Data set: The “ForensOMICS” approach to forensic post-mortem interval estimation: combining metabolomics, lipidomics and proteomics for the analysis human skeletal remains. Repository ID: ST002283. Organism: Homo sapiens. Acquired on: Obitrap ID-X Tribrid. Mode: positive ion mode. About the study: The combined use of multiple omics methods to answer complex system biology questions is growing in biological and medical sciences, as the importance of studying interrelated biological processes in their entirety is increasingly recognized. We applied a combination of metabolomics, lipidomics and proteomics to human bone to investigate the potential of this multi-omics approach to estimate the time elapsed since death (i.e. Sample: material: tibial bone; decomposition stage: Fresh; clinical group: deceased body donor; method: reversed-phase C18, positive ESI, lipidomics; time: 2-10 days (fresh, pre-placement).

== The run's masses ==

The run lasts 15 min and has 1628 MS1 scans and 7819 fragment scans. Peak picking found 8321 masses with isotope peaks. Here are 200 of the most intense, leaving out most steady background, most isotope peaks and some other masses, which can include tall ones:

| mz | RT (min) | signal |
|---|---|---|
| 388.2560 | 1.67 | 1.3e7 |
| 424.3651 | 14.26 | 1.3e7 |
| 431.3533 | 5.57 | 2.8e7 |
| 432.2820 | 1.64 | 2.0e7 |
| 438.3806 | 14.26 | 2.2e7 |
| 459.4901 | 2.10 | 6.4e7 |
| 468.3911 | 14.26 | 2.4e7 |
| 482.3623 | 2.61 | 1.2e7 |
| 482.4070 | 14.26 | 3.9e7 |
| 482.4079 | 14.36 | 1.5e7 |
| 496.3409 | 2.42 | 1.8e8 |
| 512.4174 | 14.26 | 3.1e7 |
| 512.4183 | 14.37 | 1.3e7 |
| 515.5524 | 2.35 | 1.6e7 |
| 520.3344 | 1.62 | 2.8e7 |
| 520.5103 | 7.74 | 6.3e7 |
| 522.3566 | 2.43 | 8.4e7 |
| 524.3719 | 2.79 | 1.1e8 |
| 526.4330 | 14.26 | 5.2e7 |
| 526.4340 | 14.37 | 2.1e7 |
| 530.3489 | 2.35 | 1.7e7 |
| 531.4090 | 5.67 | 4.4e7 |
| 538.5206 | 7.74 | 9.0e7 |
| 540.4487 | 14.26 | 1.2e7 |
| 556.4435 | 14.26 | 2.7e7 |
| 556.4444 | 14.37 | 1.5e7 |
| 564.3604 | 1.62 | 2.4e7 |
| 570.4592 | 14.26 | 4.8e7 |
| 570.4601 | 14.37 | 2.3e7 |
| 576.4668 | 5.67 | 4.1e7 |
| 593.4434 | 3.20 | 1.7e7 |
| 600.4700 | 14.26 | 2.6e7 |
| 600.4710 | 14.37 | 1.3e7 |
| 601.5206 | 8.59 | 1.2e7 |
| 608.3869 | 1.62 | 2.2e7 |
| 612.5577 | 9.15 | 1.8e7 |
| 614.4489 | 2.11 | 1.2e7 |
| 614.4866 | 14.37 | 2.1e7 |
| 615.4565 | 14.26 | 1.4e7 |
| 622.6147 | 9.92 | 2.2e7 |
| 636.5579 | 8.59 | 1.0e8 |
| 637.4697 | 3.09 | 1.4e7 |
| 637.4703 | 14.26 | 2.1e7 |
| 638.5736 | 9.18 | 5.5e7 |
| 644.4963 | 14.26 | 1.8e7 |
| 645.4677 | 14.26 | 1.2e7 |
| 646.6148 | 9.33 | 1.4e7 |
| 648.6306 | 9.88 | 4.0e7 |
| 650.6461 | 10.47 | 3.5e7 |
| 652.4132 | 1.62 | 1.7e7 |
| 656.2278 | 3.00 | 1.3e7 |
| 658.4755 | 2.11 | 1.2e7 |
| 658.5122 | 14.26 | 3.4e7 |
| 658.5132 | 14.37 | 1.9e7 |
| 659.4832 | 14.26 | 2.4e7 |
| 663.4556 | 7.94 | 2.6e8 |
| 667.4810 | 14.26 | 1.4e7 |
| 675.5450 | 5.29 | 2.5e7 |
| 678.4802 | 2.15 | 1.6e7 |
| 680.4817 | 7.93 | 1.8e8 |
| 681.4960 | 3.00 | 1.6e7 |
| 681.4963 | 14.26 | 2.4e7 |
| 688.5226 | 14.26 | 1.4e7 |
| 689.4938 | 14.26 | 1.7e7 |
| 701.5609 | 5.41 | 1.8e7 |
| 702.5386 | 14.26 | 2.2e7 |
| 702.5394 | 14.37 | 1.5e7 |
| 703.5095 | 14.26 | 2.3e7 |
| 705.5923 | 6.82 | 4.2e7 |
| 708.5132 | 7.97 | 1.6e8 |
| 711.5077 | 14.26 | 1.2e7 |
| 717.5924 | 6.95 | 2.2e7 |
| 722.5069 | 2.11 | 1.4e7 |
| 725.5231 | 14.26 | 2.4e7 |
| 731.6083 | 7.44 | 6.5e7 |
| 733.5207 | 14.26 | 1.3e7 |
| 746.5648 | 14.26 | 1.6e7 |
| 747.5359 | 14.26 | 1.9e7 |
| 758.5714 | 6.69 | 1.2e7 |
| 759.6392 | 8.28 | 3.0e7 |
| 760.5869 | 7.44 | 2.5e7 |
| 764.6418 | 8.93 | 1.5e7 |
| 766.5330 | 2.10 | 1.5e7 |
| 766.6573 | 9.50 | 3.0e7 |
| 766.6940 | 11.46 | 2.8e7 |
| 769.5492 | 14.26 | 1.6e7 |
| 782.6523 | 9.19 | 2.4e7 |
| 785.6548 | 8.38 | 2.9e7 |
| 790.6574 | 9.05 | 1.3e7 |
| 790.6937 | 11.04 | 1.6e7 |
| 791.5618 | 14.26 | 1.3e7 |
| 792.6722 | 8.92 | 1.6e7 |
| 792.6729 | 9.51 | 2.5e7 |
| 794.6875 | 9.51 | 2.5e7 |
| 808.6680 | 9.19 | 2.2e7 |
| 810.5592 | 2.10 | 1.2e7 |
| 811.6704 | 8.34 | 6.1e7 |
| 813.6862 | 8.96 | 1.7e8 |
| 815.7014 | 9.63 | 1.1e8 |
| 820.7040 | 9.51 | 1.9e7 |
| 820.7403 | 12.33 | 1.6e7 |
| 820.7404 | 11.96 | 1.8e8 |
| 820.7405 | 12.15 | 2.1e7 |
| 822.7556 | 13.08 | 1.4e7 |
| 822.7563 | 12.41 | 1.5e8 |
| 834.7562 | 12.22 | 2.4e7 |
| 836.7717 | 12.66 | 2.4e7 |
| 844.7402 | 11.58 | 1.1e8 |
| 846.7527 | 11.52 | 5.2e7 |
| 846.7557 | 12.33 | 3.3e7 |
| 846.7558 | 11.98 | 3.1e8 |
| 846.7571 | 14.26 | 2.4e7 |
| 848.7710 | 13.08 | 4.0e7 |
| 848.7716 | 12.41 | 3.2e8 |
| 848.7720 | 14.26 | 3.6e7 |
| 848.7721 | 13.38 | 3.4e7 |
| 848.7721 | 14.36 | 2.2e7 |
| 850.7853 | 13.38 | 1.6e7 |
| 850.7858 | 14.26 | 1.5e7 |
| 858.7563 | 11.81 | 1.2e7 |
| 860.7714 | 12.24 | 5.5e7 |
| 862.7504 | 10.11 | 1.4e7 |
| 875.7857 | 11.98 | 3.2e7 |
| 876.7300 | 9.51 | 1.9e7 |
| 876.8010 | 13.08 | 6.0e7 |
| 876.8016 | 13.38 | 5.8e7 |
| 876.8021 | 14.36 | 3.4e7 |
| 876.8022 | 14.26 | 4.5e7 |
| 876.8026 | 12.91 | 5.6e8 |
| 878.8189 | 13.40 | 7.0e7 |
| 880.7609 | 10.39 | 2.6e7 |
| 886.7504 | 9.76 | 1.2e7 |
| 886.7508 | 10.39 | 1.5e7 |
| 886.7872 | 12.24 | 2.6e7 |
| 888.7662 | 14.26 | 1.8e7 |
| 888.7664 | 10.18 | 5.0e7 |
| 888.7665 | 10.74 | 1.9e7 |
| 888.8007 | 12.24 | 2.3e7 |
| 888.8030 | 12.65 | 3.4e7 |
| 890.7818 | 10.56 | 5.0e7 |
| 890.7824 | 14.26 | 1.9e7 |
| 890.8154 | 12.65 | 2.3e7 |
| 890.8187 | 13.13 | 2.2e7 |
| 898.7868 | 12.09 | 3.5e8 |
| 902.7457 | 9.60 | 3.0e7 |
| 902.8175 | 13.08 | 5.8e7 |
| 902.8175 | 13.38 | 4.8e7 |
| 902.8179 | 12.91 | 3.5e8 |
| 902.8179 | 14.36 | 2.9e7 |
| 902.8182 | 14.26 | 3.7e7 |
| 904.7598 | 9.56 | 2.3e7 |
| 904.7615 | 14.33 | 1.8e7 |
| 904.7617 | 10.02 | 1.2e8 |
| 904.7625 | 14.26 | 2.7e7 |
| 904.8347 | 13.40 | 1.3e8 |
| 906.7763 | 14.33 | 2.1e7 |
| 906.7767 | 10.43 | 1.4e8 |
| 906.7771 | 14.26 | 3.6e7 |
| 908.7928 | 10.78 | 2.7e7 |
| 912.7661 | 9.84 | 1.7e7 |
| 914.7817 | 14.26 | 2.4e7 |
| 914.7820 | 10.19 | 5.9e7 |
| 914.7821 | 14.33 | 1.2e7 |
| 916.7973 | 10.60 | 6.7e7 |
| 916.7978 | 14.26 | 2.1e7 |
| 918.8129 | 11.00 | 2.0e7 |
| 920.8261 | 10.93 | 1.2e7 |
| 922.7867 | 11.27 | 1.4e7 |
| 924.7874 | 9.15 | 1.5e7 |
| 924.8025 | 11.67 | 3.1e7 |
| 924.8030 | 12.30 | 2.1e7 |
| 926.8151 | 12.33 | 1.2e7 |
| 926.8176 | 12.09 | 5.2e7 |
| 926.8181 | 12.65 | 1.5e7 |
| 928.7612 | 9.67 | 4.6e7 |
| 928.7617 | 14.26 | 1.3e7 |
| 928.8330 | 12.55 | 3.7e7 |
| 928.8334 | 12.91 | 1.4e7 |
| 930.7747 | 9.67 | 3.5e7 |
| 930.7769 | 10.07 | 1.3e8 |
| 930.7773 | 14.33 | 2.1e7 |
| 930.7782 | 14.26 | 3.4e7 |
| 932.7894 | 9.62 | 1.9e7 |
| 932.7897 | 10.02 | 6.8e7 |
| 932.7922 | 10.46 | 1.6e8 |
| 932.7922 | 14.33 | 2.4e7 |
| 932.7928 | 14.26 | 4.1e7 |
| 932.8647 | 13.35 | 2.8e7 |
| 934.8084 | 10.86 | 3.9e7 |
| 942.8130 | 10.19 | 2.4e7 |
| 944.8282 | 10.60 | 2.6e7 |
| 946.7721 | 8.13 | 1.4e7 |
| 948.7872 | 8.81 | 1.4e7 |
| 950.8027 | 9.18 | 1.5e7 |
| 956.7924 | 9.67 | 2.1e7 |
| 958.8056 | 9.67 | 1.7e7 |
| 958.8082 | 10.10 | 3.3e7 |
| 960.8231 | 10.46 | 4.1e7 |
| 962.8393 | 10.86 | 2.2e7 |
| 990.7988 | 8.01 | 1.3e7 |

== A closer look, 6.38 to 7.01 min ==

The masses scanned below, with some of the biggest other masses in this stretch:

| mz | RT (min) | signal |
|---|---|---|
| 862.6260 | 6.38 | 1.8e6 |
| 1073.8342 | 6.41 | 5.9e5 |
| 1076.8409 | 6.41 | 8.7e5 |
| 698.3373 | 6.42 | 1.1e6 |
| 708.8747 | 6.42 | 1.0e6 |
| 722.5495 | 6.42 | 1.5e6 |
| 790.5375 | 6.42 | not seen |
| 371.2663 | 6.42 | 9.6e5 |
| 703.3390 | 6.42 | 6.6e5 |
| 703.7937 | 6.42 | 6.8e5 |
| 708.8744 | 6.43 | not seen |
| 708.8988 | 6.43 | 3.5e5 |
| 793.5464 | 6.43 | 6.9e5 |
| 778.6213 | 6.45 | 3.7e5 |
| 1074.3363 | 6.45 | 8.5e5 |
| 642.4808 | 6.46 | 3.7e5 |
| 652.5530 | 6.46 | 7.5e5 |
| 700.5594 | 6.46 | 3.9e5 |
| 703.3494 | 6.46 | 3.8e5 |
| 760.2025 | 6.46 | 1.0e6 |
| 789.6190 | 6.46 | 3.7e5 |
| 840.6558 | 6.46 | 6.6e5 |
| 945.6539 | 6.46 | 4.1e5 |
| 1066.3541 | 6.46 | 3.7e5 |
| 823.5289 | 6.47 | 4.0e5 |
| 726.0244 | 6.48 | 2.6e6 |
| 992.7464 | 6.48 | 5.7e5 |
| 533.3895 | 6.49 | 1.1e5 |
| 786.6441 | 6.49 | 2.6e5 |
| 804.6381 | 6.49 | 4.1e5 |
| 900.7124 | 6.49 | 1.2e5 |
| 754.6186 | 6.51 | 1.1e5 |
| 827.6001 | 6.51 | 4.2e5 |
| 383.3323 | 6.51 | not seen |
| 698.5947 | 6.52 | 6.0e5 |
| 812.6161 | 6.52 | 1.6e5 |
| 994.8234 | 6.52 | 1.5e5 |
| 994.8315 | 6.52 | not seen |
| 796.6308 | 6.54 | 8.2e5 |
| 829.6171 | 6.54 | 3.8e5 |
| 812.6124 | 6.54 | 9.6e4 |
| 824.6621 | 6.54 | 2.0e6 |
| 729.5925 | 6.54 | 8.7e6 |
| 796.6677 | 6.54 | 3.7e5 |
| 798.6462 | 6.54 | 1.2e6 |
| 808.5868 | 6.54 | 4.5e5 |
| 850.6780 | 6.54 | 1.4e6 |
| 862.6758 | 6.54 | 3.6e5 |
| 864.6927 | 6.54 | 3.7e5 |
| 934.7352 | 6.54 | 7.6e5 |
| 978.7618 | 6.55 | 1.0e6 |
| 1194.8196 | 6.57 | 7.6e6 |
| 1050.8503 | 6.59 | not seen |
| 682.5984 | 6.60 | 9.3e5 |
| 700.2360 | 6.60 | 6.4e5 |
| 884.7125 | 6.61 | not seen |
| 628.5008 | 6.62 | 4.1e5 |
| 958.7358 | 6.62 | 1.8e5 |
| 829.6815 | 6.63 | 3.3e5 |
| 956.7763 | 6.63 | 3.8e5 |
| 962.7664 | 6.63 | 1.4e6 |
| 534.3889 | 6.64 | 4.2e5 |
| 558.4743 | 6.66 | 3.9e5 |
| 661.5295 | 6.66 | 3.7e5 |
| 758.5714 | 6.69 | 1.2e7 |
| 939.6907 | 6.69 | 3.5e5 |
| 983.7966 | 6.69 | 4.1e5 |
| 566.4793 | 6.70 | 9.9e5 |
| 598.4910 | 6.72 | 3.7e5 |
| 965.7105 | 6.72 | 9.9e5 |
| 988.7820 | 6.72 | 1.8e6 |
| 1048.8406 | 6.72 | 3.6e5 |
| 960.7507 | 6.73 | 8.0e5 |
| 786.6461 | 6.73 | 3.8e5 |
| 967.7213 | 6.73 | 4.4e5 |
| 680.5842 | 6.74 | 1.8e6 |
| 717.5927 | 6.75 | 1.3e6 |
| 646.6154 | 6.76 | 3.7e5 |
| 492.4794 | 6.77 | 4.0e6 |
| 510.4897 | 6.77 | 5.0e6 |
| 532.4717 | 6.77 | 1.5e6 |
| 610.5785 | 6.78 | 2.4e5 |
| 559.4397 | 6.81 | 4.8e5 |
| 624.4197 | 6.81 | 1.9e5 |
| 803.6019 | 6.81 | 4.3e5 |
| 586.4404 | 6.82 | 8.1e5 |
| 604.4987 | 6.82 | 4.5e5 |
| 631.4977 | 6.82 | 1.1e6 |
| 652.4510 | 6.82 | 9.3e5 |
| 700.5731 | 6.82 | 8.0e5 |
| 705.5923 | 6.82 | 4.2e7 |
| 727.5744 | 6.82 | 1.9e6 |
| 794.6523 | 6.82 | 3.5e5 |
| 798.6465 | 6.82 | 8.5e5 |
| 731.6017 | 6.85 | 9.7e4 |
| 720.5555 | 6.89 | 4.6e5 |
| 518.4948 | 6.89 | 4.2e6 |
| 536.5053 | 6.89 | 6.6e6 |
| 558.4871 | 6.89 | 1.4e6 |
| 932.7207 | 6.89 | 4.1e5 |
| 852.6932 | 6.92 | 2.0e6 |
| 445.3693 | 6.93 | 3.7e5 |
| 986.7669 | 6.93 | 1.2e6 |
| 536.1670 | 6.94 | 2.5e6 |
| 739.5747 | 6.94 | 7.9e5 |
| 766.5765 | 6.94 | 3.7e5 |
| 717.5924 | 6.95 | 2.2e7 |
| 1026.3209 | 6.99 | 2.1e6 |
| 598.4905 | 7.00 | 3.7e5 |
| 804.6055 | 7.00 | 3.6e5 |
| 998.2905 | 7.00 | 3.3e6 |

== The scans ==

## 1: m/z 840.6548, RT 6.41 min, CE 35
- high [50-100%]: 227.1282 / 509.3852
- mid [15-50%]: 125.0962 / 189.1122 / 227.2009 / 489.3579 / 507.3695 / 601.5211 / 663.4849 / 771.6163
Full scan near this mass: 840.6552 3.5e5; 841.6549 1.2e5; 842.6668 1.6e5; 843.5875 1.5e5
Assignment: Fragments with one fitting formula: 125.0962 C8H13O+. Formula: undetermined. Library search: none.

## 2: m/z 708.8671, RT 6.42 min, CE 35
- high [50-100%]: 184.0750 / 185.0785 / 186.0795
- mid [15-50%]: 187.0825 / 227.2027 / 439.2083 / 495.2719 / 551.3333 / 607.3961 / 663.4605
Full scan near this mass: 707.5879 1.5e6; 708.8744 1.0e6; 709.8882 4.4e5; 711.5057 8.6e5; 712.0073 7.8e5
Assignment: Formula: undetermined. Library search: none.

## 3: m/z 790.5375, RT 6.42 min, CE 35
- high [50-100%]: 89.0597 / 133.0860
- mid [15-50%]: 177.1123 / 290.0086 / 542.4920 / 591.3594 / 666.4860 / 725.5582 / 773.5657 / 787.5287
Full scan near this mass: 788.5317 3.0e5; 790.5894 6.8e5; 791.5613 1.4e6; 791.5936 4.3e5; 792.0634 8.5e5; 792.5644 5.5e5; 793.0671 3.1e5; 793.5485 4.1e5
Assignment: Fragments with one fitting formula: 89.0597 C4H9O2+. Formula: undetermined. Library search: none.

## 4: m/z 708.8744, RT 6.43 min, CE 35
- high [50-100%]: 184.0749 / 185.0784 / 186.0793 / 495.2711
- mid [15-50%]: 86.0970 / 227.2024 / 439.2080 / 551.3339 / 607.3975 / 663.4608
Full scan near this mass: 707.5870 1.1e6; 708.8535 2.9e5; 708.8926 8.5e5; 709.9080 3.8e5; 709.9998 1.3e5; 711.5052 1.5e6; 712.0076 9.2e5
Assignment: Fragments with one fitting formula: 86.0970 C5H12N+. Formula: undetermined. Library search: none.

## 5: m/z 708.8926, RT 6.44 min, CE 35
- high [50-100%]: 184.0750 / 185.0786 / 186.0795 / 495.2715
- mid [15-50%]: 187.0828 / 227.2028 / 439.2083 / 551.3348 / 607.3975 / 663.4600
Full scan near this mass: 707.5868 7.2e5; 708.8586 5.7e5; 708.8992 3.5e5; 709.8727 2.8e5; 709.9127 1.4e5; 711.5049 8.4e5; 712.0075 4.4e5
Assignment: Formula: undetermined. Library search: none. The spectrum may be mixed.

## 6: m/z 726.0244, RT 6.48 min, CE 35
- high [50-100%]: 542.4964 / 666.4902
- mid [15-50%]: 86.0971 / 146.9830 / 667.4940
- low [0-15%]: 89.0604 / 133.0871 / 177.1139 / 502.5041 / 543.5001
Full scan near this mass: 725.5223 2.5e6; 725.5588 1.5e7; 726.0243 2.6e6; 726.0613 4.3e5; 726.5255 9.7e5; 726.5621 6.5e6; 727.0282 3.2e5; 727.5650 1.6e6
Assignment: Fragments with one fitting formula: 89.0604 C4H9O2+, 86.0971 C5H12N+. Formula: undetermined. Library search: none. The spectrum may be mixed.

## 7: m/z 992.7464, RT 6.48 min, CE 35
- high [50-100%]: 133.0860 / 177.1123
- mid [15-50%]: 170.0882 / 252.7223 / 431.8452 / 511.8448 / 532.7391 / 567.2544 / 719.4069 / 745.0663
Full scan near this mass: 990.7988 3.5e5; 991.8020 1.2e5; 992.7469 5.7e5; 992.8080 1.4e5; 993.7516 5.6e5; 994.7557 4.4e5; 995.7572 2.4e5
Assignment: Formula: undetermined. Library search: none.

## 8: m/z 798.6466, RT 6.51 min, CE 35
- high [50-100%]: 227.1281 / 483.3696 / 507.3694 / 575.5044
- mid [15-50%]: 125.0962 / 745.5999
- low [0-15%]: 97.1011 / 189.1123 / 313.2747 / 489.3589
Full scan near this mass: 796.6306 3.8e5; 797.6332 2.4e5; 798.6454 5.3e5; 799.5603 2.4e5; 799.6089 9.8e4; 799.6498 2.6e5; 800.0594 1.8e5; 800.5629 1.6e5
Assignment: Ion formula probably C46H88NO9+.
Fragment ions:
  97.1011 = C7H13+
  125.0962 = C8H13O+
  189.1123 = C9H17O4+
  227.1281 = C12H19O4+
  313.2747 = C19H37O3+
  483.3696 = C28H51O6+
  575.5044 = C37H67O4+
  745.5999 = C46H81O7+ (2 H2O + NH3 lost)

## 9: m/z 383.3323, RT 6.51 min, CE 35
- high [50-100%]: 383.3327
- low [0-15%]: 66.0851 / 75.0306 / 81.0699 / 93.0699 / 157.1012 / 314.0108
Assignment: Ion formula probably C27H43O+. Likely class: Steroids and steroid derivatives.
Fragment ions:
  81.0699 = C6H9+
  93.0699 = C7H9+
  157.1012 = C12H13+
  383.3327 = C27H43O+ precursor

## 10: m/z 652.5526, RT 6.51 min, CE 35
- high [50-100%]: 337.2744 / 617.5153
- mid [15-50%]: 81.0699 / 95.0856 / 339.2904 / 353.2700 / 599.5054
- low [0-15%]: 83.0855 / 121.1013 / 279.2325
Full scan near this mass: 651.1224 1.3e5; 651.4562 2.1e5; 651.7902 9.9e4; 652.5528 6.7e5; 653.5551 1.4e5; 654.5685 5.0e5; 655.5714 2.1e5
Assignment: Ion formula probably C39H74NO6+.
Fragment ions:
  81.0699 = C6H9+
  83.0855 = C6H11+
  95.0856 = C7H11+
  121.1013 = C9H13+
  279.2325 = C18H31O2+
  337.2744 = C21H37O3+
  339.2904 = C21H39O3+
  353.2700 = C21H37O4+
  599.5054 = C39H67O4+ (2 H2O + NH3 lost)
  617.5153 = C39H69O5+ (H2O + NH3 lost)

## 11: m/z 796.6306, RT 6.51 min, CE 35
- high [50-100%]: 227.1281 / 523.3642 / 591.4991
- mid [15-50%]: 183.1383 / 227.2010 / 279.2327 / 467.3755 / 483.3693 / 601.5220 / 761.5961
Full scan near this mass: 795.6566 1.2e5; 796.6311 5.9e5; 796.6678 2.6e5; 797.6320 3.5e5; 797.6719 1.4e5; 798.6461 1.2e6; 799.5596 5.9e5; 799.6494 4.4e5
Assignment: Ion formula probably C46H86NO9+.
Fragment ions:
  183.1383 = C11H19O2+
  227.1281 = C12H19O4+
  227.2010 = C14H27O2+
  279.2327 = C18H31O2+
  483.3693 = C28H51O6+
  523.3642 = C30H51O7+
  591.4991 = C37H67O5+
  761.5961 = C46H81O8+ (H2O + NH3 lost)

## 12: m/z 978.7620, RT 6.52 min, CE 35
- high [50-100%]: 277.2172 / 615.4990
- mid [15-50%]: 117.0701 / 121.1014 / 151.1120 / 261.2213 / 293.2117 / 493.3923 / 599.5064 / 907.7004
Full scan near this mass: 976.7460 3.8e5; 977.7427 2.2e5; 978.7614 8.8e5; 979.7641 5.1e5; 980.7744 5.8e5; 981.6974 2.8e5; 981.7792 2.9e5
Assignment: Fragments with one fitting formula: 151.1120 C10H15O+, 121.1014 C9H13+, 117.0701 C9H9+. Formula: undetermined. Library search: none.

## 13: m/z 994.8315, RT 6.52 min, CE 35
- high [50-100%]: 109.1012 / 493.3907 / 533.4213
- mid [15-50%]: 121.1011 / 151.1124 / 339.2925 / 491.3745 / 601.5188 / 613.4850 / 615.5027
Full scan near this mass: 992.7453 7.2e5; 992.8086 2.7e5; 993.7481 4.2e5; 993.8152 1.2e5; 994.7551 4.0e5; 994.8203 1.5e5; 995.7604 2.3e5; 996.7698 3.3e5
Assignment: Fragments with one fitting formula: 151.1124 C10H15O+, 121.1011 C9H13+, 109.1012 C8H13+. Formula: undetermined. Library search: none.

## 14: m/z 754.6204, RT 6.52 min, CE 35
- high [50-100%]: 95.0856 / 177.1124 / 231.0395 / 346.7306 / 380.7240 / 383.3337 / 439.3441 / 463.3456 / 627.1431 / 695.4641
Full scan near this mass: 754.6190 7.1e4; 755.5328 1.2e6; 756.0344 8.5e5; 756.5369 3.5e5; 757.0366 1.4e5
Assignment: Ion formula probably C44H84NO8+. Much of the strong signal is not assigned to this ion.

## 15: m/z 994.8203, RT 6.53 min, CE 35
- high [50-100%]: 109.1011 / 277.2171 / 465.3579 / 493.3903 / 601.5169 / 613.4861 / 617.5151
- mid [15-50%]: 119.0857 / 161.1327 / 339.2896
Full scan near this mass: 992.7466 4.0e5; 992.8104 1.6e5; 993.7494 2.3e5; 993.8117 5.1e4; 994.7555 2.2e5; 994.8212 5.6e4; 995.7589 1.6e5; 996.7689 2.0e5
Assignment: Fragments with one fitting formula: 161.1327 C12H17+, 119.0857 C9H11+, 109.1011 C8H13+. Formula: undetermined. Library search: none. The spectrum may be mixed.

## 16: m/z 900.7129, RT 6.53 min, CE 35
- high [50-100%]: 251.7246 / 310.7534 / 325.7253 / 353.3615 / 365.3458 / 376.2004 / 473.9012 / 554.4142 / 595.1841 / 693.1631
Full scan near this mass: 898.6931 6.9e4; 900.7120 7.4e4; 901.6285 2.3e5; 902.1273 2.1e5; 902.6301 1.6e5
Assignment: Ion formula probably C58H94NO6+. A better scan would help confirm this. Much of the strong signal is not assigned to this ion.

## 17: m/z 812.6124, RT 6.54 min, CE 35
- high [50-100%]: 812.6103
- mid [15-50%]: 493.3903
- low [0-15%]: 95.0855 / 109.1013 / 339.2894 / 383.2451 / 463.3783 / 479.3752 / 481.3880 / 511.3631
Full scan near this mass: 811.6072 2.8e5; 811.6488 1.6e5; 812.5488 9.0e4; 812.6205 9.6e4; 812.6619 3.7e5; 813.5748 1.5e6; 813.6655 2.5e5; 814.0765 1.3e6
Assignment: Fragments with one fitting formula: 109.1013 C8H13+, 95.0855 C7H11+. Formula: undetermined. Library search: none.

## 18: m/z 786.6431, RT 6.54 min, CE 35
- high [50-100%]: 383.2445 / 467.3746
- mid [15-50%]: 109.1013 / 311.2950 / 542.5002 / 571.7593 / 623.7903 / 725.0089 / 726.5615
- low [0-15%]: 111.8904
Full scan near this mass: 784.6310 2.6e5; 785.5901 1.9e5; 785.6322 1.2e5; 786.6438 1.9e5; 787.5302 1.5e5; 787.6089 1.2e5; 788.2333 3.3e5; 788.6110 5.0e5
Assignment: Fragments with one fitting formula: 109.1013 C8H13+. Formula: undetermined. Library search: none.

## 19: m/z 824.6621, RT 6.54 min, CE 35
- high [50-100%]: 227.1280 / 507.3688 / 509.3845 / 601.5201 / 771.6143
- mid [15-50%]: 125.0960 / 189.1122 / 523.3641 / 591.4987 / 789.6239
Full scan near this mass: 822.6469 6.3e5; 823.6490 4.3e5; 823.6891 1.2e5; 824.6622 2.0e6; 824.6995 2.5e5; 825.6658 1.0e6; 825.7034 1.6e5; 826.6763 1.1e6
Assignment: Ion formula probably C48H90NO9+.
Fragment ions:
  125.0960 = C8H13O+
  189.1122 = C9H17O4+
  227.1280 = C12H19O4+
  507.3688 = C30H51O6+
  509.3845 = C30H53O6+
  523.3641 = C30H51O7+
  591.4987 = C37H67O5+
  601.5201 = C39H69O4+
  771.6143 = C48H83O7+ (2 H2O + NH3 lost)
  789.6239 = C48H85O8+ (H2O + NH3 lost)

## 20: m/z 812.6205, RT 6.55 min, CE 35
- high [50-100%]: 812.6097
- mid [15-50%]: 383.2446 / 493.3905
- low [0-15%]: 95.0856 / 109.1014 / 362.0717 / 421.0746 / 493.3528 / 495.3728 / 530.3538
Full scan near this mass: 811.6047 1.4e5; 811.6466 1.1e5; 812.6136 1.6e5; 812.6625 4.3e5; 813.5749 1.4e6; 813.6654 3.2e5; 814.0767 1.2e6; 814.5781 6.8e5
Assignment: Fragments with one fitting formula: 109.1014 C8H13+, 95.0856 C7H11+. Formula: undetermined. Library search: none. The spectrum may be mixed.

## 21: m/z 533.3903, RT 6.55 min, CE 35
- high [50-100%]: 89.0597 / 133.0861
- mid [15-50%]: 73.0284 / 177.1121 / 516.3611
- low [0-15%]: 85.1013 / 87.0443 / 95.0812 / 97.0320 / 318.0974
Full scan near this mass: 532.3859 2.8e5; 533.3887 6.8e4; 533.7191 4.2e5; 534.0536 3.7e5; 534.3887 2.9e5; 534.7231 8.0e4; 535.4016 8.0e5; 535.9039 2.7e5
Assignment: Fragments with one fitting formula: 89.0597 C4H9O2+, 87.0443 C4H7O2+, 85.1013 C6H13+, 73.0284 C3H5O2+. Formula: undetermined. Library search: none. The spectrum may be mixed.

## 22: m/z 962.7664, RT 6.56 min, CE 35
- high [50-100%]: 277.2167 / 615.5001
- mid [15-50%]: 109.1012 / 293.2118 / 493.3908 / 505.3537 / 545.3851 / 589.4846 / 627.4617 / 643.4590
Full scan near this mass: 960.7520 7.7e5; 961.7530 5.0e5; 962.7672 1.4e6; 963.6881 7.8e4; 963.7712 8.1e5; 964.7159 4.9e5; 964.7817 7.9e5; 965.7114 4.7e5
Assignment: Ion formula probably C57H104NO10+.
Fragment ions:
  109.1012 = C8H13+
  277.2167 = C18H29O2+
  293.2118 = C18H29O3+
  493.3908 = C30H53O5+
  505.3537 = C30H49O6+
  545.3851 = C33H53O6+
  589.4846 = C37H65O5+
  615.5001 = C39H67O5+

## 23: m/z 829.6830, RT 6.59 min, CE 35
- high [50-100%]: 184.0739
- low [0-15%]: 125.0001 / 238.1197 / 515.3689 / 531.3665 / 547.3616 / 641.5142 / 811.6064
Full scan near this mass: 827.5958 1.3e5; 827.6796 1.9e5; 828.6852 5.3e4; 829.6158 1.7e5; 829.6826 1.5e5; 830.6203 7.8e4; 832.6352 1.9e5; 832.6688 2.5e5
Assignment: Ion formula probably C47H94N2O7P+. A better scan would help confirm this. The spectrum may be mixed.
Fragment ions:
  125.0001 = C2H6O4P+
  184.0739 = C5H15NO4P+

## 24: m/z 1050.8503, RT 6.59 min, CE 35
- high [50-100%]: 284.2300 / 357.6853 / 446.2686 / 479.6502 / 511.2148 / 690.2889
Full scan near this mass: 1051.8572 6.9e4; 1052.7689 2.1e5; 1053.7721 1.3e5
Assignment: Ion formula probably C69H112NO6+. Much of the strong signal is not assigned to this ion.

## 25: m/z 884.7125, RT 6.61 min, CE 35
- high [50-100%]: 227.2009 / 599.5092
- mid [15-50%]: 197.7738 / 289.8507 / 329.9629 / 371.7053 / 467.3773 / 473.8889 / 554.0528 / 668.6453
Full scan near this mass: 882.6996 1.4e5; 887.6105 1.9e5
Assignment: Formula: undetermined. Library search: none.

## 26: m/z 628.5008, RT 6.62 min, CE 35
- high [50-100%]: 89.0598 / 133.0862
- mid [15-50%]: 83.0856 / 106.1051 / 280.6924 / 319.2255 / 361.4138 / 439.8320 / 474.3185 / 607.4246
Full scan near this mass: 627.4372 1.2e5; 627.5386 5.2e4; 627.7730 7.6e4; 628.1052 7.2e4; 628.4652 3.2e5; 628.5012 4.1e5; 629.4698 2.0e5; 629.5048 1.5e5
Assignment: Ion C32H70NO10+, likely [M+NH4]+ of C32H66O10; structure open.

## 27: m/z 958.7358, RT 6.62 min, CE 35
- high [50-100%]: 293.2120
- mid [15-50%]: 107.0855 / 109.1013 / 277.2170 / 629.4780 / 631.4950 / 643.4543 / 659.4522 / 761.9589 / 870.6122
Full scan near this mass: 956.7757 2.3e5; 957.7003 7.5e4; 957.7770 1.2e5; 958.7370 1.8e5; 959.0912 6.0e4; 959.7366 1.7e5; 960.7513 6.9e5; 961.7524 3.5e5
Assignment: Fragments with one fitting formula: 109.1013 C8H13+, 107.0855 C8H11+. Formula: undetermined. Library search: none.

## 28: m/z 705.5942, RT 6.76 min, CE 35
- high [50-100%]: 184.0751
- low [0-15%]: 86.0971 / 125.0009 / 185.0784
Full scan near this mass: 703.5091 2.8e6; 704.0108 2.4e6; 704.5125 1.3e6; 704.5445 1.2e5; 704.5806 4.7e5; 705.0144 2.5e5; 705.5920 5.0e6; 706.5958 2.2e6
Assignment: Lipid SM 34:0;O2 (C39H81N2O6P, [M+H]+); chains and positions are not fixed.
Fragment ions:
  86.0971 = C5H12N+
  125.0009 = C2H6O4P+
  184.0751 = C12H10NO+

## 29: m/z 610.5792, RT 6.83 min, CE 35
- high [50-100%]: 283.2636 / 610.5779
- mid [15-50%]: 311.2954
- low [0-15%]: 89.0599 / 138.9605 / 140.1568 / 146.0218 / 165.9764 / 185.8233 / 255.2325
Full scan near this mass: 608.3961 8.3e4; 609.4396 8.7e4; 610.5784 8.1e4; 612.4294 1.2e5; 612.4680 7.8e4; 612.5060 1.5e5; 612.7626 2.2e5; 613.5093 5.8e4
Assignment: Ion formula probably C38H76NO4+.
Fragment ions:
  255.2325 = C16H31O2+
  283.2636 = C18H35O2+
  311.2954 = C20H39O2+
  610.5779 = C38H76NO4+ precursor
Ranked candidates for C38H76NO4 [M]+:
  bis(2-hexadecanoyloxyethyl)-dimethylazanium, CCCCCCCCCCCCCCCC(=O)OCC[N+](C)(C)CCOC(=O)CCCCCCCCCCCCCCC, p=36%
  other, p=64%

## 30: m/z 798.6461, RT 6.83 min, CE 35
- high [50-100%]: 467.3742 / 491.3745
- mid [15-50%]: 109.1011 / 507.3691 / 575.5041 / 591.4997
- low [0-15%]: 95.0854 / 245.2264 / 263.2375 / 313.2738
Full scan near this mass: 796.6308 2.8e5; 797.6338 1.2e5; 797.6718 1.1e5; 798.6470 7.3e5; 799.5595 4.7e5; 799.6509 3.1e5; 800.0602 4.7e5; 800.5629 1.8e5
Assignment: Ion formula probably C46H88NO9+.
Fragment ions:
  95.0854 = C7H11+
  109.1011 = C8H13+
  245.2264 = C18H29+
  263.2375 = C18H31O+
  313.2738 = C19H37O3+
  467.3742 = C28H51O5+
  575.5041 = C37H67O4+
  591.4997 = C37H67O5+

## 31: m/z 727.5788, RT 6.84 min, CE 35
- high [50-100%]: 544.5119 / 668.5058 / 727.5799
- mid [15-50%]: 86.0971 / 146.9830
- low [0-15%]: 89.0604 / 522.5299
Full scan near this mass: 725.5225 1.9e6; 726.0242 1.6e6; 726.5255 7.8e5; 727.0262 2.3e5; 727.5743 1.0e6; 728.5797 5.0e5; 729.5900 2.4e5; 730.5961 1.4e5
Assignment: Elutes with scan 28, and together they fit one molecule, C39H81N2O6P, as [M+H]+ there and [M+Na]+ here. Going by this scan only: Losses from the precursor: C3H9N to 668.5058. Fragments with one fitting formula: 86.0971 C5H12N+. Formula: undetermined. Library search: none.

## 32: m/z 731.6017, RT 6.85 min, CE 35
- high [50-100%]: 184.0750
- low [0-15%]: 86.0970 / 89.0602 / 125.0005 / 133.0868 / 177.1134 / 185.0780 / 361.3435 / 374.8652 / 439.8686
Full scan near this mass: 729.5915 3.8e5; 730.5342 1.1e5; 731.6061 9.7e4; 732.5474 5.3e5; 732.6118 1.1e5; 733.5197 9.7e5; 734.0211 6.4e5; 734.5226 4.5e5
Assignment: Fragments with one fitting formula: 89.0602 C4H9O2+, 86.0970 C5H12N+. Formula: undetermined. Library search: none.

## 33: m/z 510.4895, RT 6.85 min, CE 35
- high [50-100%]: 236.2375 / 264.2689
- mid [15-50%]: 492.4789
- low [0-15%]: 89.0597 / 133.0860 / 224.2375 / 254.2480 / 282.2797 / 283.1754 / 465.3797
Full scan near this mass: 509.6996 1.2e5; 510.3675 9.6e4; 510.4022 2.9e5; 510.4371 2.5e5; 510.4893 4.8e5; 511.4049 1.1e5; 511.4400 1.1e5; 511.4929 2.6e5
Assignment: Tentatively the lipid Cer 32:1;O2 (C32H63NO3, [M+H]+). The spectrum may be mixed.
Fragment ions:
  224.2375 = C15H30N+
  236.2375 = C16H30N+
  254.2480 = C16H32NO+
  264.2689 = C18H34N+
  282.2797 = C18H36NO+
  492.4789 = C32H62NO2+ (H2O lost)

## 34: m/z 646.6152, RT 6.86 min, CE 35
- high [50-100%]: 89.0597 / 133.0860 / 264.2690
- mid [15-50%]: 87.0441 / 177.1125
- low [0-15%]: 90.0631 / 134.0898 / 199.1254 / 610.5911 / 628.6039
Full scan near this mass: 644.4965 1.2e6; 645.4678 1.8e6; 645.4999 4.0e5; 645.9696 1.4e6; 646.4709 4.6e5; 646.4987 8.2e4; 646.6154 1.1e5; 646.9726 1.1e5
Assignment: Fragments with one fitting formula: 89.0597 C4H9O2+, 87.0441 C4H7O2+. Formula: undetermined. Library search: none. The spectrum may be mixed.

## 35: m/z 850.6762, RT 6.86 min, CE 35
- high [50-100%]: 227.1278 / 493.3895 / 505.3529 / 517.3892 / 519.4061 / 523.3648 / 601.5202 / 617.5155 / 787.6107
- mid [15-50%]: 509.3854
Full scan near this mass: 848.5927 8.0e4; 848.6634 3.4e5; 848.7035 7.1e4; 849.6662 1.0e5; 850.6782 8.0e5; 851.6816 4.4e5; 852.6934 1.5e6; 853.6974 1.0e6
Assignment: Formula: undetermined. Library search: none.

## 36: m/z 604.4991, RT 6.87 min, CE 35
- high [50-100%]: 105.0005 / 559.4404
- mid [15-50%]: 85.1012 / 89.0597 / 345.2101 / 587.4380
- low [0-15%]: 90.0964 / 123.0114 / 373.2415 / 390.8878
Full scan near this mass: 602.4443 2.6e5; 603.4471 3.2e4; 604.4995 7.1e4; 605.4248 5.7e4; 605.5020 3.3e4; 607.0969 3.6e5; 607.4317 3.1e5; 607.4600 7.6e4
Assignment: Ion formula probably C34H70NO5S+.
Fragment ions:
  85.1012 = C6H13+
  105.0005 = C3H5O2S+
  123.0114 = C3H7O3S+
  559.4404 = C32H63O5S+ (C2H7N lost)
Ranked candidates for C34H66O5S [M+NH4]+:
  CCCCCCCCCCCCCCOC(=O)CCS(=O)CCC(=O)OCCCCCCCCCCCCCC (in silico), p=18%
  other, p=82%

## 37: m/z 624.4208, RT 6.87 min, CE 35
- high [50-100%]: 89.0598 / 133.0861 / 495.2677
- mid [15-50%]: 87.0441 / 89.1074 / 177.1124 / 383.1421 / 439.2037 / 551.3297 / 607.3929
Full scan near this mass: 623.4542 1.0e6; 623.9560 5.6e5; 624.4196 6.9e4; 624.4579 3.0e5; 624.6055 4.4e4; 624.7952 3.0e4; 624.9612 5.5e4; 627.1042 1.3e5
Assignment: Losses from the precursor: NH3 to 607.3929. Fragments with one fitting formula: 89.1074 C4H13N2+, 89.0598 C4H9O2+, 87.0441 C4H7O2+. Formula: undetermined. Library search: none. The spectrum may be mixed.

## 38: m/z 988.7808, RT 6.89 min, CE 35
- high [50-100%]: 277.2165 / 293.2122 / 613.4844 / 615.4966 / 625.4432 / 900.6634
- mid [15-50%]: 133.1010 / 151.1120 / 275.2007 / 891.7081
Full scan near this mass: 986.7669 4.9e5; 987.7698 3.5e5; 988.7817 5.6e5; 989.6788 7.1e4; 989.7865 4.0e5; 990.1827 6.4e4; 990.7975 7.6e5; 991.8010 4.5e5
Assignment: Fragments with one fitting formula: 151.1120 C10H15O+. Formula: undetermined. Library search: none.

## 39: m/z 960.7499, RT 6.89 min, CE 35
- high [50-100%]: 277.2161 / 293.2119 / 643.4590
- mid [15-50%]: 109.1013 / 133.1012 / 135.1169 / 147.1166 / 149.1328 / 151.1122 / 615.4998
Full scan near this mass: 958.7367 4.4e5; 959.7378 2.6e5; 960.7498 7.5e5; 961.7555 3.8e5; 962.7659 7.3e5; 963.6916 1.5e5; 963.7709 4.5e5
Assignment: Fragments with one fitting formula: 151.1122 C10H15O+, 149.1328 C11H17+, 147.1166 C11H15+, 135.1169 C10H15+, 109.1013 C8H13+. Formula: undetermined. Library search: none.

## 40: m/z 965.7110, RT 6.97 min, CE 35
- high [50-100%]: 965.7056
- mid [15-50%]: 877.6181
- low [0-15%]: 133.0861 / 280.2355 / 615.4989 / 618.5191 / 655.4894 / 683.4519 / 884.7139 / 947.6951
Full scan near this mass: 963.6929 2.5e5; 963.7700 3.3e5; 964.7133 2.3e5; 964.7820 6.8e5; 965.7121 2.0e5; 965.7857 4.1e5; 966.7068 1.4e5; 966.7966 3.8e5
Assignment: Formula: undetermined. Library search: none. The spectrum may be mixed.

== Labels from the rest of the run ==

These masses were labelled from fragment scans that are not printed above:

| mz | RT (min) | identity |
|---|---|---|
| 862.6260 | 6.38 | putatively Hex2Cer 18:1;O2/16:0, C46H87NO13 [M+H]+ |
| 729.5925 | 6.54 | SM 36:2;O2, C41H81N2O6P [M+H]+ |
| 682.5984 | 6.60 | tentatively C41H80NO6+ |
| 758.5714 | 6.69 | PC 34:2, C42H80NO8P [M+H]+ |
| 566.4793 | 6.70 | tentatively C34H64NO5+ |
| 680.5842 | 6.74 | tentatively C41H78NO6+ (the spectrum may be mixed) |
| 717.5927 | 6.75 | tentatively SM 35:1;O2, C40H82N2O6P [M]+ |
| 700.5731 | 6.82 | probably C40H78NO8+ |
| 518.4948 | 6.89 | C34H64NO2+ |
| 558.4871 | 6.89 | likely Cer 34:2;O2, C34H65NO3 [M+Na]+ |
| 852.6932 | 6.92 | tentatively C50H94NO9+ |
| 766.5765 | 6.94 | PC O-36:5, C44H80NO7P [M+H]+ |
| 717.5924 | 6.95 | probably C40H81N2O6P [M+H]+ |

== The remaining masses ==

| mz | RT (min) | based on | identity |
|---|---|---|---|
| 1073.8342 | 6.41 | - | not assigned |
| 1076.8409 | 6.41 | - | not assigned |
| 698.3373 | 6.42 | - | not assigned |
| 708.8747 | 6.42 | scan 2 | not assigned |
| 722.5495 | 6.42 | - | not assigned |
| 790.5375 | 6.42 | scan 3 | not assigned |
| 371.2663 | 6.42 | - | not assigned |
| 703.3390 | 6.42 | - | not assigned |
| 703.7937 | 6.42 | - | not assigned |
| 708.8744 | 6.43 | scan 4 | not assigned |
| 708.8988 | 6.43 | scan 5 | not assigned |
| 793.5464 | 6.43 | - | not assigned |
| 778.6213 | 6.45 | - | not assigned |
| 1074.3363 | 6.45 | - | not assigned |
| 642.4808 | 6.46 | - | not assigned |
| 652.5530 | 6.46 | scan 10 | tentatively C39H74NO6+ |
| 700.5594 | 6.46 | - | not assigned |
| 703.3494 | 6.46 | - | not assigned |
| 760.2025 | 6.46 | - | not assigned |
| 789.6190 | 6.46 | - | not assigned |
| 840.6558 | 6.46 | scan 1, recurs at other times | not assigned (perhaps background, or a peak's tail) |
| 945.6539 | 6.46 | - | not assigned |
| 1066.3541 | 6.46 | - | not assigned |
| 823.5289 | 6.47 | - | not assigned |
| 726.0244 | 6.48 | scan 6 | not assigned |
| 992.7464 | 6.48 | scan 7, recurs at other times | not assigned (perhaps background, or a peak's tail) |
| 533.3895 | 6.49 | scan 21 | not assigned |
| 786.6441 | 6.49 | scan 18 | not assigned |
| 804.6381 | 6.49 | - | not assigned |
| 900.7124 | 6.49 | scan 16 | tentatively C58H94NO6+ (the spectrum may be mixed) |
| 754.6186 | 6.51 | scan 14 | tentatively C44H84NO8+ (the spectrum may be mixed) |
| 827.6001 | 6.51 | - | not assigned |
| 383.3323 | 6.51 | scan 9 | tentatively C27H43O+ (not in the survey scan, so doubtful) |
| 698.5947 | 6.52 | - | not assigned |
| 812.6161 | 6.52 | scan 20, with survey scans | probably an isotope peak of 811.6070 |
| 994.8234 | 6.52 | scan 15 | not assigned |
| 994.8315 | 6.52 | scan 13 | not assigned |
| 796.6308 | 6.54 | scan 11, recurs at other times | tentatively C46H86NO9+ (perhaps background, or a peak's tail) |
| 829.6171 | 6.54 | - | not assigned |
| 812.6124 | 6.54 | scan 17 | not assigned |
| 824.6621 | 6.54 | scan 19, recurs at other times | tentatively C48H90NO9+ (perhaps background, or a peak's tail) |
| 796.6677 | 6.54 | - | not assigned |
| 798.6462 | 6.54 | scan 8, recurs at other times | tentatively C46H88NO9+ (perhaps background, or a peak's tail) |
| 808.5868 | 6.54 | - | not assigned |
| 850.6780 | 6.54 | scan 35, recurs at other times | not assigned (perhaps background, or a peak's tail) |
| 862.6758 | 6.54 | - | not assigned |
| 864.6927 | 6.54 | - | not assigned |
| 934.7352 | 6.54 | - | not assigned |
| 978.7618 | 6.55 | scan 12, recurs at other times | not assigned (perhaps background, or a peak's tail) |
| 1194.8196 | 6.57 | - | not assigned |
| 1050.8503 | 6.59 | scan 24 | tentatively C69H112NO6+ (the spectrum may be mixed) (not in the survey scan, so doubtful) |
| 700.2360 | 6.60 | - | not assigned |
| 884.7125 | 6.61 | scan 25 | not assigned |
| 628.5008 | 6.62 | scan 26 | probably C32H66O10 [M+NH4]+ |
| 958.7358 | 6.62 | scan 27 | not assigned |
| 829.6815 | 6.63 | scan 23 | tentatively C47H94N2O7P+ (the spectrum may be mixed) |
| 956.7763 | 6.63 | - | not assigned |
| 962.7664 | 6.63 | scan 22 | tentatively C57H104NO10+ |
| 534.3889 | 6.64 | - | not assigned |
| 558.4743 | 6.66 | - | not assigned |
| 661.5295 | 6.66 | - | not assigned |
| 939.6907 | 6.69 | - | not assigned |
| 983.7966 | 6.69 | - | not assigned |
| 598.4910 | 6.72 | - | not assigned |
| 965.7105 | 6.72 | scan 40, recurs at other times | not assigned (perhaps background, or a peak's tail) |
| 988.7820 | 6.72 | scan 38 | not assigned |
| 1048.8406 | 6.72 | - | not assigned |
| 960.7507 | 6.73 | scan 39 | not assigned |
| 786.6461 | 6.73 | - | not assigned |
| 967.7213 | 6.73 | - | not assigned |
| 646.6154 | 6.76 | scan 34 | not assigned |
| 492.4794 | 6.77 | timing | probably [M+H-H2O]+ of the molecule that gives 510.4897 (tentatively Cer 32:1;O2) |
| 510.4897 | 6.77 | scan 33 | tentatively Cer 32:1;O2, C32H63NO3 [M+H]+ (the spectrum may be mixed) |
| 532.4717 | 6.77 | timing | probably [M+Na]+ of the molecule that gives 510.4897 (tentatively Cer 32:1;O2) |
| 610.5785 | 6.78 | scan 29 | tentatively C38H76NO4+ |
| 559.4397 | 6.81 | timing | probably an in-source fragment of the molecule that gives 604.4987 (tentatively C34H70NO5S+) |
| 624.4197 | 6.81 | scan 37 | not assigned |
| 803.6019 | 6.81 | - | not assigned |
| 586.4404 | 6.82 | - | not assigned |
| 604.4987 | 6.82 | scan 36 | tentatively C34H70NO5S+ |
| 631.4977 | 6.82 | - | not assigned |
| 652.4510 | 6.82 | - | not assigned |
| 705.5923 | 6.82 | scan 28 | SM 34:0;O2, C39H81N2O6P [M+H]+ |
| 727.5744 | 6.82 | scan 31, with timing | probably [M+Na]+ of the molecule that gives 705.5923 (SM 34:0;O2) |
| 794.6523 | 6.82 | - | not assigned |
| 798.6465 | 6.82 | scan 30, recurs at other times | tentatively C46H88NO9+ (perhaps background, or a peak's tail) |
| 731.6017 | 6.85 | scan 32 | not assigned |
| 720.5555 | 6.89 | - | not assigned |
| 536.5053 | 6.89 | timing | probably [M+H]+ of the molecule that gives 558.4871 (likely Cer 34:2;O2) |
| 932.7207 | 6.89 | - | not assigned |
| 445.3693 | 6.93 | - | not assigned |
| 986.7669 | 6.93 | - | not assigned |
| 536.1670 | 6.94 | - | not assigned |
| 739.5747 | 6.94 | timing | probably [M+Na]+ of the molecule that gives 717.5924 (C40H81N2O6P) |
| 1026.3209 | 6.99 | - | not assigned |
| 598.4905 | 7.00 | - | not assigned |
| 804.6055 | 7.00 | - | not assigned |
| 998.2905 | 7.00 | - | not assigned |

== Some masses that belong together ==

- At 6.77 min, 3 masses probably come from one molecule, tentatively Cer 32:1;O2 (C32H63NO3): 510.4897 [M+H]+, 532.4717 [M+Na]+ and 492.4794 [M+H-H2O]+.
- At 6.82 min, 2 masses probably come from one molecule, SM 34:0;O2 (C39H81N2O6P): 705.5923 [M+H]+ and 727.5744 [M+Na]+.
- At 6.89 min, 2 masses probably come from one molecule, likely Cer 34:2;O2 (C34H65NO3): 558.4871 [M+Na]+ and 536.5053 [M+H]+.
- At 6.95 min, 2 masses probably come from one molecule, C40H81N2O6P: 717.5924 [M+H]+ and 739.5747 [M+Na]+.